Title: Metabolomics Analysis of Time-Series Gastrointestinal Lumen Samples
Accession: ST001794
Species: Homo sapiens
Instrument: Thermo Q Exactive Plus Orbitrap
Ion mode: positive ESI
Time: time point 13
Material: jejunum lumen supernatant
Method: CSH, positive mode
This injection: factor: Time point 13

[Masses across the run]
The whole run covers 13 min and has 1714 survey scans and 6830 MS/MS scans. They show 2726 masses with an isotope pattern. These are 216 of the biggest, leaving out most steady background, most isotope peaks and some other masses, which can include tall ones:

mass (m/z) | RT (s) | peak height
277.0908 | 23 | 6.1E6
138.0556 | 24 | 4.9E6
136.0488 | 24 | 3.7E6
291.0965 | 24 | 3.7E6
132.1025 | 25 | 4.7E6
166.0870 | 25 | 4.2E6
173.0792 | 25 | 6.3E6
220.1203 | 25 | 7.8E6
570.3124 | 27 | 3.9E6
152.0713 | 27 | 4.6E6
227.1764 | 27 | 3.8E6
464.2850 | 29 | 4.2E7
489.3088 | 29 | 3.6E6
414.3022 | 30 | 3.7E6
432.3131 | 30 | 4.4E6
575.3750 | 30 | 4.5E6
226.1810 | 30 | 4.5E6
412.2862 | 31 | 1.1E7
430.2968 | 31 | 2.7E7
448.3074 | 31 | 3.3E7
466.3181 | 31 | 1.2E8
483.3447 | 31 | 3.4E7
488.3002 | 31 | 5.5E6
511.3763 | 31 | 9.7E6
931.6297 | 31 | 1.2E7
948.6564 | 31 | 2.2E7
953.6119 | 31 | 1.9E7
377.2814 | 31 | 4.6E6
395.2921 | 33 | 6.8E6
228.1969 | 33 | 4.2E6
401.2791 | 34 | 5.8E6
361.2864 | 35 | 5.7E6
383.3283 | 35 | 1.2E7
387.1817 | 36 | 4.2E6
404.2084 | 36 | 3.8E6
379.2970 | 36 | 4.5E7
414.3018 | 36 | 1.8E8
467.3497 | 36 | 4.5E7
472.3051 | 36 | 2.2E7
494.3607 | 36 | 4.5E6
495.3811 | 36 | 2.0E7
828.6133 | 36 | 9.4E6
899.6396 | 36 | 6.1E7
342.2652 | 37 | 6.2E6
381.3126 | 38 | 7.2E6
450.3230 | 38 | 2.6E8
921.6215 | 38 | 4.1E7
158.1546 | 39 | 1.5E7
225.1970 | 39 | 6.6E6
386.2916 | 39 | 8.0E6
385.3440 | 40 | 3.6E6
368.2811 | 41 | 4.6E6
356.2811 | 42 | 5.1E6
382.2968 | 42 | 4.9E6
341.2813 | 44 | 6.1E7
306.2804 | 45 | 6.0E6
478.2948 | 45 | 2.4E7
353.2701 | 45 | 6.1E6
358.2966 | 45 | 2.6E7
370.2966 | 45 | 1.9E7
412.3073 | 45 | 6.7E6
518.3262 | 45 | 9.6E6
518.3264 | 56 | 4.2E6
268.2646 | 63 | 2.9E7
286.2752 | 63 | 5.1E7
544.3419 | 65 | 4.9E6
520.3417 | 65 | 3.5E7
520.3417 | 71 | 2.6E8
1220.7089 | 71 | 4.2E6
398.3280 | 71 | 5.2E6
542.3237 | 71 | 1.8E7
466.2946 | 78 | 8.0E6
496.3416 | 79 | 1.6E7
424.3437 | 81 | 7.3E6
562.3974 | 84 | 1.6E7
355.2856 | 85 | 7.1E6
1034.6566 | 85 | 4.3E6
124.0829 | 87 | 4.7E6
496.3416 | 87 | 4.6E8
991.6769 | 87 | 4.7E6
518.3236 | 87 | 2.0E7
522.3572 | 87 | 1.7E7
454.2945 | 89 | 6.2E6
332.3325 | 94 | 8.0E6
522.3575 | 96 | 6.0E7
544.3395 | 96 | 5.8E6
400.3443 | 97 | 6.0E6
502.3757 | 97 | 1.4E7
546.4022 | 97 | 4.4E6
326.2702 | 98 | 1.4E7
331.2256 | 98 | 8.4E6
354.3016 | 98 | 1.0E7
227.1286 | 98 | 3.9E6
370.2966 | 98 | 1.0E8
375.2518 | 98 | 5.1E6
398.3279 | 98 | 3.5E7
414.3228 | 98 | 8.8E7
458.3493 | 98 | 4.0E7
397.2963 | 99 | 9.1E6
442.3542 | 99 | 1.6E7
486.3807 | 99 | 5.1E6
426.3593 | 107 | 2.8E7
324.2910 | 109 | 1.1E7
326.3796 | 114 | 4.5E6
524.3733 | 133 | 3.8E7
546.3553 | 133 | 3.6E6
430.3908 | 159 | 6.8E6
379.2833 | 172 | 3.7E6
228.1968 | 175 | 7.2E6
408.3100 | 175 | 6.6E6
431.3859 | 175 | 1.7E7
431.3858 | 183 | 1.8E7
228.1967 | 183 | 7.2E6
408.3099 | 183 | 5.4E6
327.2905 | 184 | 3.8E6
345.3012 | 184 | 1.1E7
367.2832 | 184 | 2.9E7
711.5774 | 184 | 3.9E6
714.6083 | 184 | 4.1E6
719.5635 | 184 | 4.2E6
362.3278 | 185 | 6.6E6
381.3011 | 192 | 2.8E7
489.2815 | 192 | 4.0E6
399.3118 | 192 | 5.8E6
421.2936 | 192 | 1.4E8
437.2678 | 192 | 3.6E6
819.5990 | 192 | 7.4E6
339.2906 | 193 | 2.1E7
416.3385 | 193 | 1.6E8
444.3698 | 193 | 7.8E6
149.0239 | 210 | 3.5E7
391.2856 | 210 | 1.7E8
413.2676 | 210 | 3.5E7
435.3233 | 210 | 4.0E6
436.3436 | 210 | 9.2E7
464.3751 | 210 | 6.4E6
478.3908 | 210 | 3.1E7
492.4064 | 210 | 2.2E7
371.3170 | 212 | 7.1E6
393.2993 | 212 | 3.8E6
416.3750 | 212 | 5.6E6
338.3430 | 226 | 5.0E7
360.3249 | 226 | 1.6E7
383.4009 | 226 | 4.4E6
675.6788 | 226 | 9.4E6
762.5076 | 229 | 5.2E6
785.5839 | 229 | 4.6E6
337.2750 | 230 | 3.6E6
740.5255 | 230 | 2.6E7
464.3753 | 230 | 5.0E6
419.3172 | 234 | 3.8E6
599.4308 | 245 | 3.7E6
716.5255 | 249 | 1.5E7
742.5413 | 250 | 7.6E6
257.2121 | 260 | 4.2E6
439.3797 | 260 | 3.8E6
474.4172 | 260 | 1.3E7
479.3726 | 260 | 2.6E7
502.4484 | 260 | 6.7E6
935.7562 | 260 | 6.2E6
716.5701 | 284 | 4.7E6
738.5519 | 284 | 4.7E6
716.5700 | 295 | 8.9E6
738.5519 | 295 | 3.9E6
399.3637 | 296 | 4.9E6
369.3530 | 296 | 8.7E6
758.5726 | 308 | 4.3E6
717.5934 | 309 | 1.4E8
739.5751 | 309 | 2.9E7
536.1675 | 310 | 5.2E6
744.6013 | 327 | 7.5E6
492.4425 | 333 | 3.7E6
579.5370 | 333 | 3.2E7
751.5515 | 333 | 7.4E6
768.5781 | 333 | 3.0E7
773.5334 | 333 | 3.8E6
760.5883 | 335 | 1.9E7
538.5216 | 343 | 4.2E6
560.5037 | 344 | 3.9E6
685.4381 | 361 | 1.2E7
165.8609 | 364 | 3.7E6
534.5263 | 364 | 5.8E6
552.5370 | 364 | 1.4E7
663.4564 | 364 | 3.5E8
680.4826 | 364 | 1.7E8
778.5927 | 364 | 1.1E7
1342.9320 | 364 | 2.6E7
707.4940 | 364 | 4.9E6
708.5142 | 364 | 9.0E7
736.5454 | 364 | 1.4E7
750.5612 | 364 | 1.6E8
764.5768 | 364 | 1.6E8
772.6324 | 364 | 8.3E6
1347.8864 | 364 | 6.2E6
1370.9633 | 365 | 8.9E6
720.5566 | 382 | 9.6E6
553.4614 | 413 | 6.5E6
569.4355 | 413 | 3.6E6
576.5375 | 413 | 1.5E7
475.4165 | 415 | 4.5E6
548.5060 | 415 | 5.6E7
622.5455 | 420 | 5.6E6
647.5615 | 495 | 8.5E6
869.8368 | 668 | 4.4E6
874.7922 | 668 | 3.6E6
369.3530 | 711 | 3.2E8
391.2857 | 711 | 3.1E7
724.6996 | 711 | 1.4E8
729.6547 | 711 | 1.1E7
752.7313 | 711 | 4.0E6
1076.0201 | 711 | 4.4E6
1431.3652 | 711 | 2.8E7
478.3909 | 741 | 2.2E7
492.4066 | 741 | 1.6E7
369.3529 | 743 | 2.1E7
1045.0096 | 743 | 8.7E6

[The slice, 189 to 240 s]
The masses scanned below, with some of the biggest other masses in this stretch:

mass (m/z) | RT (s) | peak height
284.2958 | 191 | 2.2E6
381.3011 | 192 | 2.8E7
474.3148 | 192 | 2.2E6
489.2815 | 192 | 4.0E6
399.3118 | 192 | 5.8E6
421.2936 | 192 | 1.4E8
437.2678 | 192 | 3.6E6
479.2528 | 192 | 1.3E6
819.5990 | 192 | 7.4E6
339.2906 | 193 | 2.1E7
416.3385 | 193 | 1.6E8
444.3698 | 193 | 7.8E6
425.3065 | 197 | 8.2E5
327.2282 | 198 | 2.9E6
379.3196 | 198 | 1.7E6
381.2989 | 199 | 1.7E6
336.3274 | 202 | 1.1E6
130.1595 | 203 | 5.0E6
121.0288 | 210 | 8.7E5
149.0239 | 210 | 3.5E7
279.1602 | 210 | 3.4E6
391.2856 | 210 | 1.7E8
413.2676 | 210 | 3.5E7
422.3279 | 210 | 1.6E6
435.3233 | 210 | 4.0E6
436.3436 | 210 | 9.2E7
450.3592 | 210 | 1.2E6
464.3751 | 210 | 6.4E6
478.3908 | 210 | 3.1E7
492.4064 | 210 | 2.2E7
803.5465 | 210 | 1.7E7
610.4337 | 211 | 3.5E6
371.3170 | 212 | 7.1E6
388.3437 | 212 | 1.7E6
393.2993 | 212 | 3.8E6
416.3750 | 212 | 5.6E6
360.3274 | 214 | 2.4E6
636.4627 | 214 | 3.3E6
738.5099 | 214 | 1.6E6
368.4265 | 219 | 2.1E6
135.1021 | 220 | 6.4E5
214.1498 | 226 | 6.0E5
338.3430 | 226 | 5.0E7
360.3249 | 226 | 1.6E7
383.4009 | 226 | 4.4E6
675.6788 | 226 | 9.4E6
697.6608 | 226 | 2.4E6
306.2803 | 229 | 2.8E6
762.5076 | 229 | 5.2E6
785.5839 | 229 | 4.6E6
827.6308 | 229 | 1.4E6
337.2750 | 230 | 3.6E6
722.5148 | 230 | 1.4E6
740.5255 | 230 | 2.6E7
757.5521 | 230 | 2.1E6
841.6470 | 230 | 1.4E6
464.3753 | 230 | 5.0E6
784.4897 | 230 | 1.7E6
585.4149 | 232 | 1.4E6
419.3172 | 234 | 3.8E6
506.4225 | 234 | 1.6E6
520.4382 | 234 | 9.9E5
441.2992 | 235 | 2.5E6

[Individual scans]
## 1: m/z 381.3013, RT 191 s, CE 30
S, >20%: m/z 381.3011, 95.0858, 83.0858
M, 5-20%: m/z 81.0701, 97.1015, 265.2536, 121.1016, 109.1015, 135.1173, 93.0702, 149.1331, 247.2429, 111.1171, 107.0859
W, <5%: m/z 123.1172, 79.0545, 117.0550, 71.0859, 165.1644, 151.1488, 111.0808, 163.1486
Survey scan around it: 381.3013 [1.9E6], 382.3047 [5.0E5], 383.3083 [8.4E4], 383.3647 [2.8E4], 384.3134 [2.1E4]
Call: Ion formula C23H41O4+; adduct and structure open.
Assigned peaks: 71.0859 = C5H11+; 79.0545 = C6H7+; 81.0701 = C6H9+; 83.0858 = C6H11+; 93.0702 = C7H9+; 95.0858 = C7H11+; 97.1015 = C7H13+; 107.0859 = C8H11+; 109.1015 = C8H13+; 111.0808 = C7H11O+; 111.1171 = C8H15+; 117.0550 = C5H9O3+; 121.1016 = C9H13+; 123.1172 = C9H15+; 135.1173 = C10H15+; 149.1331 = C11H17+; 151.1488 = C11H19+; 163.1486 = C12H19+; 165.1644 = C12H21+; 247.2429 = C18H31+ (loss of C5H10O4); 265.2536 = C18H33O+ (loss of C5H8O3); 381.3011 = precursor

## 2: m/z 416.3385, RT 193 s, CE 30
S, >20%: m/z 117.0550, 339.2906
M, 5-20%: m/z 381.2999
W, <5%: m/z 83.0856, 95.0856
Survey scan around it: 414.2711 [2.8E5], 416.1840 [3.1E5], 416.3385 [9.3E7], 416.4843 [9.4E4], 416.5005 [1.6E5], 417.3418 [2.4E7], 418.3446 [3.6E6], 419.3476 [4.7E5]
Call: Ion formula C23H46NO5+; adduct and structure open. Likely class: Glycerolipids.
Assigned peaks: 117.0550 = C5H9O3+; 339.2906 = C21H39O3+ (loss of C2H7NO2)

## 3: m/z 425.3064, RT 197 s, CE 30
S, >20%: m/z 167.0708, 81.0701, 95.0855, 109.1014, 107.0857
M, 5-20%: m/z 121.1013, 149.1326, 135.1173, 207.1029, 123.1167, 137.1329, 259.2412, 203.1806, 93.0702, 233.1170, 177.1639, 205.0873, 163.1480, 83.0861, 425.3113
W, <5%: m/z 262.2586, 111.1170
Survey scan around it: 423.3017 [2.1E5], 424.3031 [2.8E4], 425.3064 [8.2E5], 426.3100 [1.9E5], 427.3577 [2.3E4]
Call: Likely formula C28H40O3 ([M+H]+, ion C28H41O3+).
Assigned peaks: 81.0701 = C6H9+; 83.0861 = C6H11+; 93.0702 = C7H9+; 95.0855 = C7H11+; 107.0857 = C8H11+; 109.1014 = C8H13+; 111.1170 = C8H15+; 121.1013 = C9H13+; 123.1167 = C9H15+; 135.1173 = C10H15+; 137.1329 = C10H17+; 149.1326 = C11H17+; 163.1480 = C12H19+; 167.0708 = C9H11O3+; 177.1639 = C13H21+; 203.1806 = C15H23+; 205.0873 = C12H13O3+; 207.1029 = C12H15O3+; 425.3113 = precursor
Chance of each structure for C28H40O3 [M+H]+: COC1=CC(=O)C(C)=C(CC=C(C)CCC=C(C)CCC=C(C)CCC=C(C)C)C1=O (0.45); COC1=CC(=O)C(CC=C(C)CCC=C(C)CCC=C(C)CCC=C(C)C)=C(C)C1=O (in silico) (0.03); none of these (0.52)

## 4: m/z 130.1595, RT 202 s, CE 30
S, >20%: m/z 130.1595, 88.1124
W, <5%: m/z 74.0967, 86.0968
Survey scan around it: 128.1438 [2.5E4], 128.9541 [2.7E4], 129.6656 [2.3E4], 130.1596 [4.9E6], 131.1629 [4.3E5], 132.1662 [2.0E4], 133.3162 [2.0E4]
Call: Ion formula C8H20N+; adduct and structure open. Likely class: Organonitrogen compounds.
Assigned peaks: 74.0967 = C4H12N+ (loss of C4H8); 88.1124 = C5H14N+ (loss of C3H6); 130.1595 = precursor

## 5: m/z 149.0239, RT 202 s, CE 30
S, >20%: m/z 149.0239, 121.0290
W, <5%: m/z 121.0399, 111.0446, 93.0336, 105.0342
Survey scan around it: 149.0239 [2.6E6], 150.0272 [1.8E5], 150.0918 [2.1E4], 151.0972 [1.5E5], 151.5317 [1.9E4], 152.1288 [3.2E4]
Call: Ion formula C8H5O3+; adduct and structure open. Possibly formed in the source.
Assigned peaks: 93.0336 = C6H5O+ (loss of C2O2); 121.0290 = C7H5O2+ (loss of CO); 149.0239 = precursor

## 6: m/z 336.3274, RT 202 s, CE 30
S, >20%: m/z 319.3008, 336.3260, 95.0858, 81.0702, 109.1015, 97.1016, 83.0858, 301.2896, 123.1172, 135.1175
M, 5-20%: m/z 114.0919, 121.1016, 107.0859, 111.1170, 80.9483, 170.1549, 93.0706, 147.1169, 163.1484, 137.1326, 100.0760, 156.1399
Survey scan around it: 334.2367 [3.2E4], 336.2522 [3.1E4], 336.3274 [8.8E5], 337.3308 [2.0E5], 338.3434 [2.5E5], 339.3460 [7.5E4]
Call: Likely formula C22H41NO ([M+H]+, ion C22H42NO+).
Assigned peaks: 81.0702 = C6H9+; 83.0858 = C6H11+; 93.0706 = C7H9+; 95.0858 = C7H11+; 97.1016 = C7H13+; 100.0760 = C5H10NO+; 107.0859 = C8H11+; 109.1015 = C8H13+; 111.1170 = C8H15+; 114.0919 = C6H12NO+; 121.1016 = C9H13+; 123.1172 = C9H15+; 135.1175 = C10H15+; 137.1326 = C10H17+ (loss of C12H25NO); 147.1169 = C11H15+; 163.1484 = C12H19+ (loss of C10H23NO); 170.1549 = C10H20NO+ (loss of C12H22); 301.2896 = C22H37+ (loss of H2O + NH3); 319.3008 = C22H39O+ (loss of NH3); 336.3260 = precursor

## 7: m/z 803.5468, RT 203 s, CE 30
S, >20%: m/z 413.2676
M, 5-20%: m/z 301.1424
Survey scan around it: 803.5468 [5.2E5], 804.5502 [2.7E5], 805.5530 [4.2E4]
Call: Ion formula C48H76NaO8+; adduct and structure open.
Assigned peaks: 301.1424 = C16H22NaO4+; 413.2676 = C24H38NaO4+

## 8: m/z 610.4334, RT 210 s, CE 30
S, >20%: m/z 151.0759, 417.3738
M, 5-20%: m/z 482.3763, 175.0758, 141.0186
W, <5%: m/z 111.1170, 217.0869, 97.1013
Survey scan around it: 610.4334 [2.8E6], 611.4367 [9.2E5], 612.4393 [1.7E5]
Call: Ion formula C34H60NO8+; adduct and structure open. Likely class: Prenol lipids.
Assigned peaks: 111.1170 = C8H15+; 141.0186 = C6H5O4+; 151.0759 = C9H11O2+; 175.0758 = C11H11O2+; 417.3738 = C28H49O2+ (loss of C6H11NO6)

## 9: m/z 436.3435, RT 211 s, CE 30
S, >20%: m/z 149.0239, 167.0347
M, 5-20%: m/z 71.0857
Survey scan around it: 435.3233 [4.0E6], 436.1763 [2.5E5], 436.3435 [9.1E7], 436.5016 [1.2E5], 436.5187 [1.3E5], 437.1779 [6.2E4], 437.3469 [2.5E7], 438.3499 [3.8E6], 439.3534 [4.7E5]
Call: Likely formula C26H42O4 ([M+NH4]+, ion C26H46NO4+). Likely class: Benzene and substituted derivatives.
Assigned peaks: 71.0857 = C5H11+; 149.0239 = C8H5O3+; 167.0347 = C8H7O4+
Chance of each structure for C26H42O4 [M+NH4]+: Dinonyl phthalate, CCCCCCCCCOC(=O)c1ccccc1C(=O)OCCCCCCCCC (0.11); Octyl decyl phthalate, CCCCCCCCCCOC(=O)c1ccccc1C(=O)OCCCCCCCC (0.05); 1-O-heptyl 2-O-undecyl benzene-1,2-dicarboxylate, CCCCCCCCCCCOC(=O)c1ccccc1C(=O)OCCCCCCC (0.04); bis(2-ethylheptyl) benzene-1,2-dicarboxylate, CCCCCC(CC)COC(=O)c1ccccc1C(=O)OCC(CC)CCCCC (0.03); none of these (0.77)

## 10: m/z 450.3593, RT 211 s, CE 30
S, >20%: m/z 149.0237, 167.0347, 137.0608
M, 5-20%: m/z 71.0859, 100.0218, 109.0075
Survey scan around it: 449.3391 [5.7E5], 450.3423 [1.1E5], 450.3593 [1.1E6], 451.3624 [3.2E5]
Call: Best ion formula, uncertain: C27H48NO4+. Likely class: Benzene and substituted derivatives.
Assigned peaks: 71.0859 = C5H11+; 137.0608 = C8H9O2+; 149.0237 = C8H5O3+; 167.0347 = C8H7O4+

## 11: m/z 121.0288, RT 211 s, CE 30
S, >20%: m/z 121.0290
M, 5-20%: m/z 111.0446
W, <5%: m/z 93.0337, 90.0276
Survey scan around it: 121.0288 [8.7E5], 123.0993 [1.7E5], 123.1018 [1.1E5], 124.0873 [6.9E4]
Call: Elutes with scan 5, which has this ion among its fragments, so it may be a piece formed before the scan. Going by this scan only: Best ion formula, uncertain: C7H5O2+.

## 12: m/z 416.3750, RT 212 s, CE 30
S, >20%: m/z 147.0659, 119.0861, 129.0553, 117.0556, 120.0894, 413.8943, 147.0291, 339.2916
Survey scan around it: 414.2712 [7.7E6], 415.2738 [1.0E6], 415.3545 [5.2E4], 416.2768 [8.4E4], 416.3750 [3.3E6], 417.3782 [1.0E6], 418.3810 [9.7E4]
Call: Best ion formula, uncertain: C24H50NO4+.
Assigned peaks: 117.0556 = C5H9O3+; 119.0861 = C9H11+; 129.0553 = C6H9O3+; 147.0659 = C6H11O4+; 339.2916 = C21H39O3+

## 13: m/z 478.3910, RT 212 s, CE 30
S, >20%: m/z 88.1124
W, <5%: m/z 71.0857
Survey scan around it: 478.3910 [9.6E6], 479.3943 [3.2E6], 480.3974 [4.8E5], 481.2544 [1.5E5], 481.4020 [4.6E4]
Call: Best ion formula, uncertain: C29H52NO4+.
Assigned peaks: 88.1124 = C5H14N+

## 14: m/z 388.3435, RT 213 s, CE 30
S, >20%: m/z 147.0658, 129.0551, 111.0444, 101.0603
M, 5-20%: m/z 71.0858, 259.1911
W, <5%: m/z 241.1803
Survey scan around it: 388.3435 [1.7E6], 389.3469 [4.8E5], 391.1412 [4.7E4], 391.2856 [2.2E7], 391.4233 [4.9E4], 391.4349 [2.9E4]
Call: Ion formula C22H46NO4+; adduct and structure open. Likely class: Fatty Acyls.
Assigned peaks: 71.0858 = C5H11+; 101.0603 = C5H9O2+; 111.0444 = C6H7O2+; 129.0551 = C6H9O3+; 147.0658 = C6H11O4+; 259.1911 = C14H27O4+ (loss of C8H19N)

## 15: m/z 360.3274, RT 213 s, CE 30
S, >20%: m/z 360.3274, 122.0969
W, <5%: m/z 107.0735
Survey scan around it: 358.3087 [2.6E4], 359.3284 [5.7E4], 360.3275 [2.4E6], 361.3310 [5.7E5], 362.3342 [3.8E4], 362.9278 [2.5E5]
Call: Likely formula C24H41NO ([M+H]+, ion C24H42NO+). Likely class: Benzene and substituted derivatives.
Assigned peaks: 122.0969 = C8H12N+; 360.3274 = precursor
Chance of each structure for C24H41NO [M+H]+: N-(2,6-dimethylphenyl)hexadecanamide, CCCCCCCCCCCCCCCC(=O)Nc1c(C)cccc1C (0.10); N-(4-ethylphenyl)hexadecanamide, CCCCCCCCCCCCCCCC(=O)Nc1ccc(CC)cc1 (0.09); none of these (0.81)

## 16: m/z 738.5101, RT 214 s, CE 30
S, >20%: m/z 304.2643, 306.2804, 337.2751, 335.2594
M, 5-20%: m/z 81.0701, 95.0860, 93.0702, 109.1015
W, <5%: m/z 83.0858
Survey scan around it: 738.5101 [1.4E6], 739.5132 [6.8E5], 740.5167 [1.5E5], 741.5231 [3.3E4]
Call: Likely formula C41H72NO8P ([M+H]+, ion C41H73NO8P+). Likely class: Glycerophospholipids.
Assigned peaks: 81.0701 = C6H9+; 93.0702 = C7H9+; 95.0860 = C7H11+; 109.1015 = C8H13+; 304.2643 = C20H34NO+; 306.2804 = C20H36NO+; 335.2594 = C21H35O3+; 337.2751 = C21H37O3+

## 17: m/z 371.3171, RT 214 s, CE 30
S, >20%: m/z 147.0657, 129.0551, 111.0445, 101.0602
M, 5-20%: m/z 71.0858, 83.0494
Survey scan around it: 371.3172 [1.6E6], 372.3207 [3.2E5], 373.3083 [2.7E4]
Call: Appears at about the same time as scan 14, and together they fit one molecule, C22H42O4, as [M+NH4]+ there and [M+H]+ here. Putatively Di(2-ethylhexyl) adipate (C22H42O4, [M+H]+): CCCCC(CC)COC(=O)CCCCC(=O)OCC(CC)CCCC No standard was run, so an isomer is possible. Class: Fatty Acyls.
Assigned peaks: 71.0858 = C5H11+; 101.0602 = C5H9O2+; 111.0445 = C6H7O2+; 129.0551 = C6H9O3+; 147.0657 = C6H11O4+

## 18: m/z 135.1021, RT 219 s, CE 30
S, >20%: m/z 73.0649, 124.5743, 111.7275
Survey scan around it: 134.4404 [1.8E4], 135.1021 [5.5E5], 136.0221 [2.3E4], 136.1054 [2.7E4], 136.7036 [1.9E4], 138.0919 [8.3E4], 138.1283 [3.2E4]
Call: Likely formula C6H14O3 ([M+H]+, ion C6H15O3+). Likely class: Organooxygen compounds. A better scan would help confirm this.
Assigned peaks: 73.0649 = C4H9O+ (loss of C2H6O2)
Chance of each structure for C6H14O3 [M+H]+: 2-(2-Ethoxyethoxy)ethanol, CCOCCOCCO (0.29); none of these (0.71)

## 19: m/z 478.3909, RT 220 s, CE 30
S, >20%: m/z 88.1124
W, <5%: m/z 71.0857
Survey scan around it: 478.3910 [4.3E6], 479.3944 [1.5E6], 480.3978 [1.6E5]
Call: Best ion formula, uncertain: C29H52NO4+.
Assigned peaks: 71.0857 = C5H11+; 88.1124 = C5H14N+

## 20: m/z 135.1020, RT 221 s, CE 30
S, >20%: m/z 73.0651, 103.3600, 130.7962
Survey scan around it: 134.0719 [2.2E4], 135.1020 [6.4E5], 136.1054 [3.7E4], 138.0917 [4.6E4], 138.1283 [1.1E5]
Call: Ion formula C6H15O3+; adduct and structure open. A better scan would help confirm this. Much of the strong signal is not assigned to this ion.

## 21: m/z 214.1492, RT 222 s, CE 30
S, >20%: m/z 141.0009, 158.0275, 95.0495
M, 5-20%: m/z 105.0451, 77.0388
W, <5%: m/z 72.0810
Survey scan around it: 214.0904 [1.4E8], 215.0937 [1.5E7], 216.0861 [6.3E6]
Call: Unknown. The spectrum may be mixed.

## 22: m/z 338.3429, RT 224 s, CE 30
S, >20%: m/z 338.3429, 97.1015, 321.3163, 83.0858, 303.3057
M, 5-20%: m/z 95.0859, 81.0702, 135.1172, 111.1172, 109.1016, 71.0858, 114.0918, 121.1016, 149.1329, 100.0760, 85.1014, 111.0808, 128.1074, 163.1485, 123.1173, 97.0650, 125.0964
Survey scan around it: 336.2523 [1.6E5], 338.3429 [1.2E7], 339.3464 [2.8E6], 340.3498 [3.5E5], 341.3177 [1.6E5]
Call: Ion formula C22H44NO+; adduct and structure open. Likely class: Fatty Acyls. Possibly formed in the source.
Assigned peaks: 71.0858 = C5H11+; 81.0702 = C6H9+; 83.0858 = C6H11+; 85.1014 = C6H13+; 95.0859 = C7H11+; 97.0650 = C6H9O+; 97.1015 = C7H13+; 100.0760 = C5H10NO+; 109.1016 = C8H13+; 111.0808 = C7H11O+; 111.1172 = C8H15+; 114.0918 = C6H12NO+; 121.1016 = C9H13+; 123.1173 = C9H15+; 125.0964 = C8H13O+; 128.1074 = C7H14NO+; 135.1172 = C10H15+; 149.1329 = C11H17+; 163.1485 = C12H19+; 303.3057 = C22H39+ (loss of H2O + NH3); 321.3163 = C22H41O+ (loss of NH3); 338.3429 = precursor

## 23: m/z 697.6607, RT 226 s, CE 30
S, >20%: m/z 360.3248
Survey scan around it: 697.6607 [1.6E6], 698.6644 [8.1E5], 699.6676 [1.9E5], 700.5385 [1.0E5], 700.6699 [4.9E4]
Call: Elutes with scan 22, and together they fit one molecule, C22H43NO, as [M+H]+ there and [2M+Na]+ here. That would make the ion C44H86N2NaO2+.
Assigned peaks: 360.3248 = C22H43NNaO+

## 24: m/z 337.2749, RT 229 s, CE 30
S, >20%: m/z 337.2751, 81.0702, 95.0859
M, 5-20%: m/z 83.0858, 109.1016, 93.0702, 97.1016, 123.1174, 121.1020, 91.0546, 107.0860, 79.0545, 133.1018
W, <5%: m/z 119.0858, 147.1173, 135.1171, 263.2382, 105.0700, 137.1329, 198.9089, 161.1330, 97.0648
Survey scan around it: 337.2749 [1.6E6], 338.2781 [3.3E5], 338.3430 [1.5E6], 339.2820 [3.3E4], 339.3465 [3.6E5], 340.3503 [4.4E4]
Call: Ion formula C21H37O3+; adduct and structure open. Possibly formed in the source.
Assigned peaks: 79.0545 = C6H7+; 81.0702 = C6H9+; 83.0858 = C6H11+; 91.0546 = C7H7+; 93.0702 = C7H9+; 95.0859 = C7H11+; 97.0648 = C6H9O+; 97.1016 = C7H13+; 105.0700 = C8H9+; 107.0860 = C8H11+; 109.1016 = C8H13+; 119.0858 = C9H11+; 121.1020 = C9H13+; 123.1174 = C9H15+; 133.1018 = C10H13+; 135.1171 = C10H15+; 137.1329 = C10H17+; 147.1173 = C11H15+ (loss of C10H22O3); 161.1330 = C12H17+ (loss of C9H20O3); 263.2382 = C18H31O+ (loss of C3H6O2); 337.2751 = precursor

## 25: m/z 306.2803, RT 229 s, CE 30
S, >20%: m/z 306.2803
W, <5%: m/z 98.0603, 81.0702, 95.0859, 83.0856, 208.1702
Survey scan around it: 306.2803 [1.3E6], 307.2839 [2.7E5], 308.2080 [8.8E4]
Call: Ion formula C20H36NO+; adduct and structure open. Likely class: Pyrrolidines. Possibly formed in the source.
Assigned peaks: 81.0702 = C6H9+; 83.0856 = C6H11+; 95.0859 = C7H11+; 98.0603 = C5H8NO+; 208.1702 = C13H22NO+ (loss of C7H14); 306.2803 = precursor

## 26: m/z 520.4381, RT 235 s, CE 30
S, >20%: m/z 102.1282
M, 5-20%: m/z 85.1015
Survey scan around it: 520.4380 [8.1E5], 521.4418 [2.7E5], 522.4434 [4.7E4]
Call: Formula candidates: C32H58NO4+ 0.86. If C32H58NO4+: fragment formulas: 102.1282 C6H16N+, 85.1015 C6H13+.

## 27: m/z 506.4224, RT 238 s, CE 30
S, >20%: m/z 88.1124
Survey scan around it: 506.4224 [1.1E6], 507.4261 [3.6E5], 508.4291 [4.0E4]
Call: Best ion formula, uncertain: C31H56NO4+.
Assigned peaks: 88.1124 = C5H14N+

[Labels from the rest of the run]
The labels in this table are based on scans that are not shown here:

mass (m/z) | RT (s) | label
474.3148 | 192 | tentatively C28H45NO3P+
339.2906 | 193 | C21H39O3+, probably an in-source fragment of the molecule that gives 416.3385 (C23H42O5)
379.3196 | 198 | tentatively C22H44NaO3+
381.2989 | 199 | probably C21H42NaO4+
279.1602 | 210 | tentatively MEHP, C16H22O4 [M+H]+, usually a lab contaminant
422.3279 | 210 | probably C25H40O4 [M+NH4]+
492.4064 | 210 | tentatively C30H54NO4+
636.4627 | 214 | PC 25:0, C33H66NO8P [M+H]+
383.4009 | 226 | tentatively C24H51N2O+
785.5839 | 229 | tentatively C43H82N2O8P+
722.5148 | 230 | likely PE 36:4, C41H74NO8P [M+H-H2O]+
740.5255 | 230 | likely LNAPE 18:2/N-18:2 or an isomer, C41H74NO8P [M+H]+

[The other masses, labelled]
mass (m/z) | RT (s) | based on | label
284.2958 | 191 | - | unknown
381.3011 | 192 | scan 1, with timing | probably [M+H-H2O]+ of the molecule that gives 416.3385 (C23H42O5)
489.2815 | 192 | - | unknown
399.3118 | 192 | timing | probably [M+H]+ of the molecule that gives 416.3385 (C23H42O5)
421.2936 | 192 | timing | probably [M+Na]+ of the molecule that gives 416.3385 (C23H42O5)
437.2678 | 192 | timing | probably [M+K]+ of the molecule that gives 416.3385 (C23H42O5)
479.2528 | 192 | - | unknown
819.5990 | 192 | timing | probably [2M+Na]+ of the molecule that gives 416.3385 (C23H42O5)
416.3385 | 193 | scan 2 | C23H46NO5+, which with 399.3118, 421.2936, 437.2678, 381.3011, 819.5990 and 339.2906 fits [M+NH4]+ of C23H42O5
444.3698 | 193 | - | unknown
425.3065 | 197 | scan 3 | probably C28H40O3 [M+H]+
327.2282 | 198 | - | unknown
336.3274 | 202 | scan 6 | probably C22H41NO [M+H]+
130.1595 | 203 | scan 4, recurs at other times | C8H20N+ (perhaps background, or a peak's tail)
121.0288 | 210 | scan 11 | tentatively C7H5O2+
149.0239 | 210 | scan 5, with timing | C8H5O3+, probably an in-source fragment of the molecule that gives 436.3436 (C26H42O4)
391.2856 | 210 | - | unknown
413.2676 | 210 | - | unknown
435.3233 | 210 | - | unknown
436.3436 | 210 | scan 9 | probably C26H42O4 [M+NH4]+
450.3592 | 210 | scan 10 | tentatively C27H48NO4+
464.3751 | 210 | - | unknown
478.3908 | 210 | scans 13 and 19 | tentatively C29H52NO4+
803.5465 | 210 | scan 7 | C48H76NaO8+
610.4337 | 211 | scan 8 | C34H60NO8+
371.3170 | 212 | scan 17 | putatively Di(2-ethylhexyl) adipate, C22H42O4 [M+H]+, usually a lab contaminant
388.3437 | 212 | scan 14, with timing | probably [M+NH4]+ of the molecule that gives 371.3170 (putatively Di(2-ethylhexyl) adipate), usually a lab contaminant
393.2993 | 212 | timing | probably [M+Na]+ of the molecule that gives 371.3170 (putatively Di(2-ethylhexyl) adipate), usually a lab contaminant
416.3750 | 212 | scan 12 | tentatively C24H50NO4+
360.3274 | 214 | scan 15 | probably C24H41NO [M+H]+
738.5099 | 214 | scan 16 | probably C41H72NO8P [M+H]+
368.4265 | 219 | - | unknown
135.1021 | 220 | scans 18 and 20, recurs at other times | probably C6H14O3 [M+H]+ (perhaps background, or a peak's tail)
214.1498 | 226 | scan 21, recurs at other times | unknown (perhaps background, or a peak's tail)
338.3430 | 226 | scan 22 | C22H44NO+, which with 360.3249, 675.6788 and 697.6608 fits [M+H]+ of C22H43NO
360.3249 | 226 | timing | probably [M+Na]+ of the molecule that gives 338.3430 (C22H43NO)
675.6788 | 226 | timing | probably [2M+H]+ of the molecule that gives 338.3430 (C22H43NO)
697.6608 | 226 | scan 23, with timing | probably [2M+Na]+ of the molecule that gives 338.3430 (C22H43NO)
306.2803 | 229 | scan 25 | C20H36NO+
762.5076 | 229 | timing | probably [M+Na]+ of the molecule that gives 740.5255 (likely LNAPE 18:2/N-18:2 or an isomer)
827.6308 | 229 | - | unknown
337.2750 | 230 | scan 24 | C21H37O3+
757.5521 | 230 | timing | probably [M+NH4]+ of the molecule that gives 740.5255 (likely LNAPE 18:2/N-18:2 or an isomer)
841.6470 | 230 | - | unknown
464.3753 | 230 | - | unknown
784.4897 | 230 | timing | probably [M+2Na-H]+ of the molecule that gives 740.5255 (likely LNAPE 18:2/N-18:2 or an isomer)
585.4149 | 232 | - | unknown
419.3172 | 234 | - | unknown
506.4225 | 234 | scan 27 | tentatively C31H56NO4+
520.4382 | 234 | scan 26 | unknown
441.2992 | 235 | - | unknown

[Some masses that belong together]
- At 193 s, 7 masses probably come from one molecule, C23H42O5: 416.3385 [M+NH4]+, 399.3118 [M+H]+, 421.2936 [M+Na]+, 437.2678 [M+K]+, 381.3011 [M+H-H2O]+, 819.5990 [2M+Na]+ and 339.2906 fragment.
- At 210 s, 2 masses probably come from one molecule, C26H42O4: 436.3436 [M+NH4]+ and 149.0239 fragment.
- At 212 s, 3 masses probably come from one molecule, putatively Di(2-ethylhexyl) adipate (C22H42O4), usually a lab contaminant: 371.3170 [M+H]+, 393.2993 [M+Na]+ and 388.3437 [M+NH4]+.
- At 226 s, 4 masses probably come from one molecule, C22H43NO: 338.3430 [M+H]+, 360.3249 [M+Na]+, 675.6788 [2M+H]+ and 697.6608 [2M+Na]+.
- At 230 s, 4 masses probably come from one molecule, likely LNAPE 18:2/N-18:2 or an isomer (C41H74NO8P): 740.5255 [M+H]+, 762.5076 [M+Na]+, 757.5521 [M+NH4]+ and 784.4897 [M+2Na-H]+.